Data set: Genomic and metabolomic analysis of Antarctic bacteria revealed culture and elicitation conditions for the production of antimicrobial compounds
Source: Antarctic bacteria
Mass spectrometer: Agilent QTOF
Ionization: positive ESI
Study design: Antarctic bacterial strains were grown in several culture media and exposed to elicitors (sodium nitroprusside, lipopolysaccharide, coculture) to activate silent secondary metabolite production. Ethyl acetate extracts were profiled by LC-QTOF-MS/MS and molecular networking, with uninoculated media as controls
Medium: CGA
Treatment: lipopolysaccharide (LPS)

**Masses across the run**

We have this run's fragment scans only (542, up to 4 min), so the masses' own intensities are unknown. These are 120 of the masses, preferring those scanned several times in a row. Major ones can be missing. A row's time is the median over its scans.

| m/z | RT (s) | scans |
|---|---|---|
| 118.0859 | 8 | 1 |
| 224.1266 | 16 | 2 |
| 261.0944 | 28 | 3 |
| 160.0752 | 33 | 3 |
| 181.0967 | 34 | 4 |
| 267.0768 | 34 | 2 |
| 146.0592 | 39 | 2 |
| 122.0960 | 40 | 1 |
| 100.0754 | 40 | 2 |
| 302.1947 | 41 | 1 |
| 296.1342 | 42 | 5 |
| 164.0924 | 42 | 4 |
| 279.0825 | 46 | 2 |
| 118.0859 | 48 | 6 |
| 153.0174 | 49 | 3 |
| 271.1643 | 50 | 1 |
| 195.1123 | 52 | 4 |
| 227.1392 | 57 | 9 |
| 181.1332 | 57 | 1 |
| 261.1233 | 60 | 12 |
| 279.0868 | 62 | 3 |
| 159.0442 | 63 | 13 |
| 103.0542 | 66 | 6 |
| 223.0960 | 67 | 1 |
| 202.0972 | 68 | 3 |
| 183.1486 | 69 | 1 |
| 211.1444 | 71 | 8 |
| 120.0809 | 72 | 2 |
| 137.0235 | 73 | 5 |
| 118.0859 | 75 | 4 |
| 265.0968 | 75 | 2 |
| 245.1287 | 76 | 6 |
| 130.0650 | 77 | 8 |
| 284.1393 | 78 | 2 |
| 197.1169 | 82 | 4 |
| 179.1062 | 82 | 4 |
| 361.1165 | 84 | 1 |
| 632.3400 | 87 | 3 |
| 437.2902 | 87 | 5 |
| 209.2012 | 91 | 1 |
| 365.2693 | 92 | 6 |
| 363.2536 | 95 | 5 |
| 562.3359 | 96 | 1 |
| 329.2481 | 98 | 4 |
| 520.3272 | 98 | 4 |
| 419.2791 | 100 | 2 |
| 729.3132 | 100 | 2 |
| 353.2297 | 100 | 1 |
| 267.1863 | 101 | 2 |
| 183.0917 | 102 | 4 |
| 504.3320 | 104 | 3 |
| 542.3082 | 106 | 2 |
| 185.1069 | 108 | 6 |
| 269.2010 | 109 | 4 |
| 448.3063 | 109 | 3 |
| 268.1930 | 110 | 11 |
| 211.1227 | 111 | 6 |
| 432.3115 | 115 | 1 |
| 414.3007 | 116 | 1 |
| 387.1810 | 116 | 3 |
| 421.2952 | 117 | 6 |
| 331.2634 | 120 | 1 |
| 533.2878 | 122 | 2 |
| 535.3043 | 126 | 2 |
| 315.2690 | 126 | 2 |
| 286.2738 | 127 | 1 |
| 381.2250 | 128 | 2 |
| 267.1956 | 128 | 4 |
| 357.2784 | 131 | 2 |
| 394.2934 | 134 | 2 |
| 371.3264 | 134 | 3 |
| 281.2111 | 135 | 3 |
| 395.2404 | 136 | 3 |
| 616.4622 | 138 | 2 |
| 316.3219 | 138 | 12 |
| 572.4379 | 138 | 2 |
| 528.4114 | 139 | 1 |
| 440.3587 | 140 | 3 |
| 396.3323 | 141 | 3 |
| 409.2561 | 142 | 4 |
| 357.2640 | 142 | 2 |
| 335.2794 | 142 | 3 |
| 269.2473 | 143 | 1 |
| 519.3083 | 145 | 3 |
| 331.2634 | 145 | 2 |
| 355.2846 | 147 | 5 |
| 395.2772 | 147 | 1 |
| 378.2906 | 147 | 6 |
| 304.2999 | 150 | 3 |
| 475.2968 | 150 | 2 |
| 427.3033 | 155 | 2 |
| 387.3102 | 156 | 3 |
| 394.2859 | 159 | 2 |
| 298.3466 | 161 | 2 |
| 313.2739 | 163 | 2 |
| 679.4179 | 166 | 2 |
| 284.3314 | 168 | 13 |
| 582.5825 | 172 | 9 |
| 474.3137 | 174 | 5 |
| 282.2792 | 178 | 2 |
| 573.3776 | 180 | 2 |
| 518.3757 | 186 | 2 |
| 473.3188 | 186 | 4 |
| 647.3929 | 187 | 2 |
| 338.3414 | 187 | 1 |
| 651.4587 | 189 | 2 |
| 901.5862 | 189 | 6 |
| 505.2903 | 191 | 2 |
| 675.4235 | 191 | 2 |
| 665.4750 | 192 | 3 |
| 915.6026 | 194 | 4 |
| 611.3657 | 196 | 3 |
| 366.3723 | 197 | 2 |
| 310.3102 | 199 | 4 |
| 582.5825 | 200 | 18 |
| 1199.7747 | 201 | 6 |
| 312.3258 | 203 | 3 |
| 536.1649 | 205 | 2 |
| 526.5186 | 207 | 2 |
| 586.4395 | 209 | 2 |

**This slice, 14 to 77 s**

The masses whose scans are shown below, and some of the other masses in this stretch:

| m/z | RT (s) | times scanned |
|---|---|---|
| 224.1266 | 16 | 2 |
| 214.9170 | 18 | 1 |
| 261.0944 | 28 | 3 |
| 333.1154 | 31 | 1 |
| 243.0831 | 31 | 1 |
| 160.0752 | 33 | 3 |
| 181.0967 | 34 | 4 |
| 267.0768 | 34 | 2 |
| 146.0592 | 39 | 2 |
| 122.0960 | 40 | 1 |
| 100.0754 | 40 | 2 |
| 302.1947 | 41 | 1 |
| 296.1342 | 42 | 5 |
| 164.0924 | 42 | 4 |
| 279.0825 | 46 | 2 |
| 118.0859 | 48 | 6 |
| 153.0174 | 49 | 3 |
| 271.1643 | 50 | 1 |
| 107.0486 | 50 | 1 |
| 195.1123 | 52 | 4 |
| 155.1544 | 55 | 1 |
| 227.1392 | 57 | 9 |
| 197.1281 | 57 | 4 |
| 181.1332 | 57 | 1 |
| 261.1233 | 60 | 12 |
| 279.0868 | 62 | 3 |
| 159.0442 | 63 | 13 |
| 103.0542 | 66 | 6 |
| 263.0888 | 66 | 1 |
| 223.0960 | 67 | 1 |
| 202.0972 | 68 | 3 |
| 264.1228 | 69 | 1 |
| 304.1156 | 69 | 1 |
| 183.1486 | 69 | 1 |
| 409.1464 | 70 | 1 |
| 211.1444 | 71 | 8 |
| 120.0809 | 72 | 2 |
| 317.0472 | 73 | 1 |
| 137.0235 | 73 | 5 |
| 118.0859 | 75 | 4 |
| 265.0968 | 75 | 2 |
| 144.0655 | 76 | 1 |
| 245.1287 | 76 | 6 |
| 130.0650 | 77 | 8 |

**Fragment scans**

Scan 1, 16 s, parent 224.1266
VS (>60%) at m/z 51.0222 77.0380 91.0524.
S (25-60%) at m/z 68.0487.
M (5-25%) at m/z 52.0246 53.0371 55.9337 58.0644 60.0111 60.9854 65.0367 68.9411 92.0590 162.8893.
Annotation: Ion formula C12H18NO3+; adduct and structure open. A better scan would help confirm this.

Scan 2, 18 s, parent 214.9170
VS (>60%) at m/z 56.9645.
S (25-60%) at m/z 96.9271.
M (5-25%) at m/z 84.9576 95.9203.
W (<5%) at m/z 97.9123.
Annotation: Reads as inorganic or metal-containing ion.

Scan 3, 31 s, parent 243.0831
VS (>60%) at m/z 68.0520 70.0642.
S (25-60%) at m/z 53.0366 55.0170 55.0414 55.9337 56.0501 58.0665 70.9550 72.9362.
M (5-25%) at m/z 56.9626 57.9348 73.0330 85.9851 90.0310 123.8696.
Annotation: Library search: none. No confident formula. Fragments with one fitting formula: 70.0642 C4H8N+, 58.0665 C3H8N+, 55.0170 C3H3O+. Commonly read as 70.0642 (proline immonium), though other structures fit.

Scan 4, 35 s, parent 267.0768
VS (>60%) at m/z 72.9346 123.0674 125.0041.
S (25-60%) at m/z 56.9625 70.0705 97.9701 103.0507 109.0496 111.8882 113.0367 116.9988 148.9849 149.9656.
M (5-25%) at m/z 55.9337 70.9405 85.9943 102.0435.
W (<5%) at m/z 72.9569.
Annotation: Best ion formula, uncertain: C15H11N2O3+. A better scan would help confirm this. Some main peaks are unassigned, so the spectrum may be mixed.

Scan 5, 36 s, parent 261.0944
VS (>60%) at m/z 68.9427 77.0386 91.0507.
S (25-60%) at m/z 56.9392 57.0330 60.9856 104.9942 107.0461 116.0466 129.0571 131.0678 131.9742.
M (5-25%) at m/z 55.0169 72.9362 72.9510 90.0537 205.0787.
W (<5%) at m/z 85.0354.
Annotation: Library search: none. No confident formula. Fragments with one fitting formula: 90.0537 C3H8NO2+, 77.0386 C6H5+, 57.0330 C3H5O+, 55.0169 C3H3O+.

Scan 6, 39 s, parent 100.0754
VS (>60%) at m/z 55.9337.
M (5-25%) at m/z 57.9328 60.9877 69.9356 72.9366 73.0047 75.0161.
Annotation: Best ion formula, uncertain: C5H10NO+. Some main peaks are unassigned, so the spectrum may be mixed.

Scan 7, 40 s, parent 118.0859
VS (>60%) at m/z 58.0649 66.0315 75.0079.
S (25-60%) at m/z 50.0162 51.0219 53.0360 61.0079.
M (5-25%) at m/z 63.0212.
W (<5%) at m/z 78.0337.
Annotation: Fragments: 58.0649 C3H8N+, 51.0219 C4H3+. Best ion formula, uncertain: C5H12NO2+. Some main peaks are unassigned, so the spectrum may be mixed.

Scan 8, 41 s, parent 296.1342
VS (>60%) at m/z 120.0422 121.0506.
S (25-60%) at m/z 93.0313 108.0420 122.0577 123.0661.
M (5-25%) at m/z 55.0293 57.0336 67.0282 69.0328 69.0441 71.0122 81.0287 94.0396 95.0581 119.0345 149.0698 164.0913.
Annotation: Fragments: 149.0698 C8H9N2O+, 94.0396 C4H4N3+, 69.0328 C4H5O+, 57.0336 C3H5O+. Likely N6,N6-Dimethyladenosine, CN(C)c1ncnc2c1ncn2C1OC(CO)C(O)C1O (C12H17N5O4, [M+H]+).
Chance of each structure for C12H17N5O4 [M+H]+:
N6,N6-Dimethyladenosine, CN(C)c1ncnc2c1ncn2C1OC(CO)C(O)C1O, p=75%
not listed, p=25%

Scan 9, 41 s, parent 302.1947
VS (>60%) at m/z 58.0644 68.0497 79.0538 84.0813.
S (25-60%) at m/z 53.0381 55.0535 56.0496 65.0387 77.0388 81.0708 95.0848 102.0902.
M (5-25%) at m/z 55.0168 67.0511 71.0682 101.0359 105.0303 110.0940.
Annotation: Assigned ions: 84.0813 C5H10N+, 79.0538 C6H7+, 58.0644 C3H8N+. Ion C15H28NO5+, likely [M+H]+ of C15H27NO5; structure open.
Chance of each structure for C15H27NO5 [M+H]+:
CC1(C)CC(OC(=O)CCC(=O)O)CC(C)(C)N1CCO, p=11%
CC1(C)CC(O)CC(C)(C)N1CCOC(=O)CCC(=O)O, p=4%
not listed, p=85%

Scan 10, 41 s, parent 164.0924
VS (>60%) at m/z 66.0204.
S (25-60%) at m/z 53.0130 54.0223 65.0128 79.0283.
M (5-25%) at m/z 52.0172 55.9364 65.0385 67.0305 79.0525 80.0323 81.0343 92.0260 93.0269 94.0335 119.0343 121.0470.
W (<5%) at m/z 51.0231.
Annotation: Assigned ions: 119.0343 C5H3N4+, 79.0283 C4H3N2+, 65.0128 C3HN2+, 53.0130 C2HN2+, 52.0172 C3H2N+. Likely 6-dimethylaminopurine, CN(C)c1ncnc2nc[nH]c12 (C7H9N5, [M+H]+).
Chance of each structure for C7H9N5 [M+H]+:
6-dimethylaminopurine, CN(C)c1ncnc2nc[nH]c12, p=85%
not listed, p=15%

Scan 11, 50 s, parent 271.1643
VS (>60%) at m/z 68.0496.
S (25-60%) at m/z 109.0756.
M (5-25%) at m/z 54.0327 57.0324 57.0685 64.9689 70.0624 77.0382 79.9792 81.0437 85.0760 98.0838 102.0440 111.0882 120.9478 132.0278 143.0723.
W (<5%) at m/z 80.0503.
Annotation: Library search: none. Tentative formulas, best first: C13H23N2O4+, score 0.22. Fragments with one fitting formula: 85.0760 C4H9N2+, 68.0496 C4H6N+, 57.0685 C4H9+, 57.0324 C3H5O+, 54.0327 C3H4N+.

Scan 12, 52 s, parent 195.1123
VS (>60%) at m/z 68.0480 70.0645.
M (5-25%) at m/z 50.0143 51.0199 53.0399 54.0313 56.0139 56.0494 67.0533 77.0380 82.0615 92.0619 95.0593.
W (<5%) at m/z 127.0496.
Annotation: [M+H]+ of C10H14N2O2; a weak lead is O=C1C2CCCN2C(=O)C2CCCN12 or something close to it.

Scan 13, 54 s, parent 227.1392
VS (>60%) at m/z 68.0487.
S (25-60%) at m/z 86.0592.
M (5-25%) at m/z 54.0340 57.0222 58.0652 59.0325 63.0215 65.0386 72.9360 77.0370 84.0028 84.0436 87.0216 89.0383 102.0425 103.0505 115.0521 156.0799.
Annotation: [M+H]+ of C11H18N2O3; a weak lead is cyclo(L-Leu-L-4-Hyp), CC(C)CC1NC(=O)C2CC(O)CN2C1=O or something close to it. Class: Carboxylic acids and derivatives. A better scan would help confirm this.
Chance of each structure for C11H18N2O3 [M+H]+:
cyclo(L-Leu-L-4-Hyp), CC(C)CC1NC(=O)C2CC(O)CN2C1=O, p=21%
CC(C)CC1NC(=O)C2C(O)CCN2C1=O, p=5%
CCC(C)C1NC(=O)C2CC(O)CN2C1=O, p=4%
CCC(C)C1NC(=O)C2C(O)CCN2C1=O, p=4%
not listed, p=66%

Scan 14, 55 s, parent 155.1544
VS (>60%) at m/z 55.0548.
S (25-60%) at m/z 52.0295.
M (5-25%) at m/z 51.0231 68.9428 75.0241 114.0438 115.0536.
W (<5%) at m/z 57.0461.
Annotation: Assigned product ions: 55.0548 C4H7+, 51.0231 C4H3+. Ion C9H19N2+, likely [M+H]+ of C9H18N2; structure open.

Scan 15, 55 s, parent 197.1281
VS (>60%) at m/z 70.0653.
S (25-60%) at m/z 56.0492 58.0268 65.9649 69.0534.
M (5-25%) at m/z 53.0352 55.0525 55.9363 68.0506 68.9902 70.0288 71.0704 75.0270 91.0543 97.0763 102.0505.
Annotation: Assigned ions: 97.0763 C5H9N2+, 70.0653 C4H8N+, 56.0492 C3H6N+. Ion C10H17N2O2+, likely [M+H]+ of C10H16N2O2; structure open.

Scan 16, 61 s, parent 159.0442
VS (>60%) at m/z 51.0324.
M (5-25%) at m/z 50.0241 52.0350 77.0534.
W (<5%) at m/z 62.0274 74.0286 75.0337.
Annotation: Ion formula C10H7O2+; adduct and structure open. A better scan would help confirm this. Some main peaks are unassigned, so the spectrum may be mixed.

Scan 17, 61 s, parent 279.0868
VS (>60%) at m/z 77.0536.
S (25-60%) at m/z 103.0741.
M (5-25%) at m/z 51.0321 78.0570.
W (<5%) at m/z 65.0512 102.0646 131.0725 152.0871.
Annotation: Best ion formula, uncertain: C14H15O6+. A better scan would help confirm this. Some main peaks are unassigned, so the spectrum may be mixed.

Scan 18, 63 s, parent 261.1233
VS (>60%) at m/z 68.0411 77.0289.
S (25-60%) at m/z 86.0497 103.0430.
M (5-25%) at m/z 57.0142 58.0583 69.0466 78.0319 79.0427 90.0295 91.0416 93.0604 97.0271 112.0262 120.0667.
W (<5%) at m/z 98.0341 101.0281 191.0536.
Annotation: Best ion formula, uncertain: C14H17N2O3+. A better scan would help confirm this. Some main peaks are unassigned, so the spectrum may be mixed.

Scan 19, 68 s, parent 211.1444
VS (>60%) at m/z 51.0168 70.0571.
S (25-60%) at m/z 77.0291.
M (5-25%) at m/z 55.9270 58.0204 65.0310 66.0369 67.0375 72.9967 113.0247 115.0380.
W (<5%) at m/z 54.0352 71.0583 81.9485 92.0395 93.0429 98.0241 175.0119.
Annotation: Best ion formula, uncertain: C11H19N2O2+. A better scan would help confirm this. Some main peaks are unassigned, so the spectrum may be mixed.

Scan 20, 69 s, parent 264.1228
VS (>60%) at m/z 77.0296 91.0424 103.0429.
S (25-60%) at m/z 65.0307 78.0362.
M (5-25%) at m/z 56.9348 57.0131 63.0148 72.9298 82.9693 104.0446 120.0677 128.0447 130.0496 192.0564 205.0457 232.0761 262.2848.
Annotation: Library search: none. No confident formula. Fragments with one fitting formula: 130.0496 C5H8NO3+.

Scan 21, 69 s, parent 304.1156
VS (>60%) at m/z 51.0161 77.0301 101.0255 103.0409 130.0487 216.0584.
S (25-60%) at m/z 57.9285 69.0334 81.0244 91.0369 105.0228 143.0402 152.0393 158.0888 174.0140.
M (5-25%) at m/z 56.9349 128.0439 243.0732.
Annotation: Best ion formula, uncertain: C16H18NO5+. This ion alone may not settle the call. Some main peaks are unassigned, so the spectrum may be mixed.

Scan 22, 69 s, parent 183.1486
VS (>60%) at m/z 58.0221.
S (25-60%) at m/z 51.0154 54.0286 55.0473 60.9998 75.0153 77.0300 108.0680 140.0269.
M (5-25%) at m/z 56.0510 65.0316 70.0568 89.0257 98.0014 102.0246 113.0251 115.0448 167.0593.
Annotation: Best ion formula, uncertain: C10H19N2O+. A better scan would help confirm this. Some main peaks are unassigned, so the spectrum may be mixed.

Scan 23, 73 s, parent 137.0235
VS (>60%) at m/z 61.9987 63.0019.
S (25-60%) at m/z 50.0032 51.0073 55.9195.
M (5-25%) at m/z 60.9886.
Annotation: Best ion formula, uncertain: C7H5O3+. A better scan would help confirm this. Some main peaks are unassigned, so the spectrum may be mixed.

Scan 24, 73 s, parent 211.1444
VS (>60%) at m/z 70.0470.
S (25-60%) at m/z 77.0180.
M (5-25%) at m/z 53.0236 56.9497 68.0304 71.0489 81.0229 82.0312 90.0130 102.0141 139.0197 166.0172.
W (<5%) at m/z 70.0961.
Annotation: Best ion formula, uncertain: C11H19N2O2+. A better scan would help confirm this. Some main peaks are unassigned, so the spectrum may be mixed.

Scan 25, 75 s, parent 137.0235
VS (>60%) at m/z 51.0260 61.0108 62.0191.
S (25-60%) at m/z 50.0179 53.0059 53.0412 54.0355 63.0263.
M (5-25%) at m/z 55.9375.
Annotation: Ion formula C7H5O3+; adduct and structure open. A better scan would help confirm this. Some main peaks are unassigned, so the spectrum may be mixed.

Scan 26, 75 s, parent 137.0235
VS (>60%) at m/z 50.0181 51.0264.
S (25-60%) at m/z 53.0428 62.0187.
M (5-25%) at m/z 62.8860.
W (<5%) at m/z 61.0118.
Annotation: Ion formula C7H5O3+; adduct and structure open. A better scan would help confirm this. Some main peaks are unassigned, so the spectrum may be mixed.

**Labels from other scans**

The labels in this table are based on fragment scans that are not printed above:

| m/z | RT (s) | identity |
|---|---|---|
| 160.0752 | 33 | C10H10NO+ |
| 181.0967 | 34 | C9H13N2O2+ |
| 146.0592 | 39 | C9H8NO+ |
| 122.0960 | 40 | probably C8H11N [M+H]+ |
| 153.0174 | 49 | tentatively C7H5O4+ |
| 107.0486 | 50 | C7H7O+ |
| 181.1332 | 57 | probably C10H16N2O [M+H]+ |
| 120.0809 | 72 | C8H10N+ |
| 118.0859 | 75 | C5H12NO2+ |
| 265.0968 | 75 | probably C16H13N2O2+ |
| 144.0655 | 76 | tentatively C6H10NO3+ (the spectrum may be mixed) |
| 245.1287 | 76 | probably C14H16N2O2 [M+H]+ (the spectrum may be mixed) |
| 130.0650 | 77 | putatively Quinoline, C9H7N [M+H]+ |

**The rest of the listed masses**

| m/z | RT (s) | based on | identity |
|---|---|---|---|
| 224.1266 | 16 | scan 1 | probably C12H18NO3+ |
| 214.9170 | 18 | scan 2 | probably an inorganic or metal-containing ion |
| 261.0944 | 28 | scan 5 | no label |
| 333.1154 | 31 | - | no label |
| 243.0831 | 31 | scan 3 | no label |
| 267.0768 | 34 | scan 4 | tentatively C15H11N2O3+ (the spectrum may be mixed) |
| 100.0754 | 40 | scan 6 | tentatively C5H10NO+ (the spectrum may be mixed) |
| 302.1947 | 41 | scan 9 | probably C15H27NO5 [M+H]+ |
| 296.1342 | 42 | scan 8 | likely N6,N6-Dimethyladenosine, C12H17N5O4 [M+H]+ |
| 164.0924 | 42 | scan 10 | likely 6-dimethylaminopurine, C7H9N5 [M+H]+ |
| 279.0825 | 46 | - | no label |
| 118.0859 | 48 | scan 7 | tentatively C5H12NO2+ (the spectrum may be mixed) |
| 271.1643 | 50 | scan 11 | no label |
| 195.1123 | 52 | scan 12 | tentatively O=C1C2CCCN2C(=O)C2CCCN12 or an isomer, C10H14N2O2 [M+H]+ |
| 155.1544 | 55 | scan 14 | probably C9H18N2 [M+H]+ |
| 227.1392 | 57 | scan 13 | tentatively cyclo(L-Leu-L-4-Hyp) or an isomer, C11H18N2O3 [M+H]+ |
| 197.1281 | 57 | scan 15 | probably C10H16N2O2 [M+H]+ |
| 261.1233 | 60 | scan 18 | tentatively C14H17N2O3+ (the spectrum may be mixed) |
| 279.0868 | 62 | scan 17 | tentatively C14H15O6+ (the spectrum may be mixed) |
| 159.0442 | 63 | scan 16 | probably C10H7O2+ (the spectrum may be mixed) |
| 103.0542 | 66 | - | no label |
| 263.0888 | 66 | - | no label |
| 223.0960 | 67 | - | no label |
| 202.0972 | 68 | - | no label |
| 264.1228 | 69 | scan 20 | no label |
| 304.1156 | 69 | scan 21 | tentatively C16H18NO5+ (the spectrum may be mixed) |
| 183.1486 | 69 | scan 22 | tentatively C10H19N2O+ (the spectrum may be mixed) |
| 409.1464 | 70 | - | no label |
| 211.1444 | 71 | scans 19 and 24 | tentatively C11H19N2O2+ (the spectrum may be mixed) |
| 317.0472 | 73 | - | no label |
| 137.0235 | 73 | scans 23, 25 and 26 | tentatively C7H5O3+ (the spectrum may be mixed) |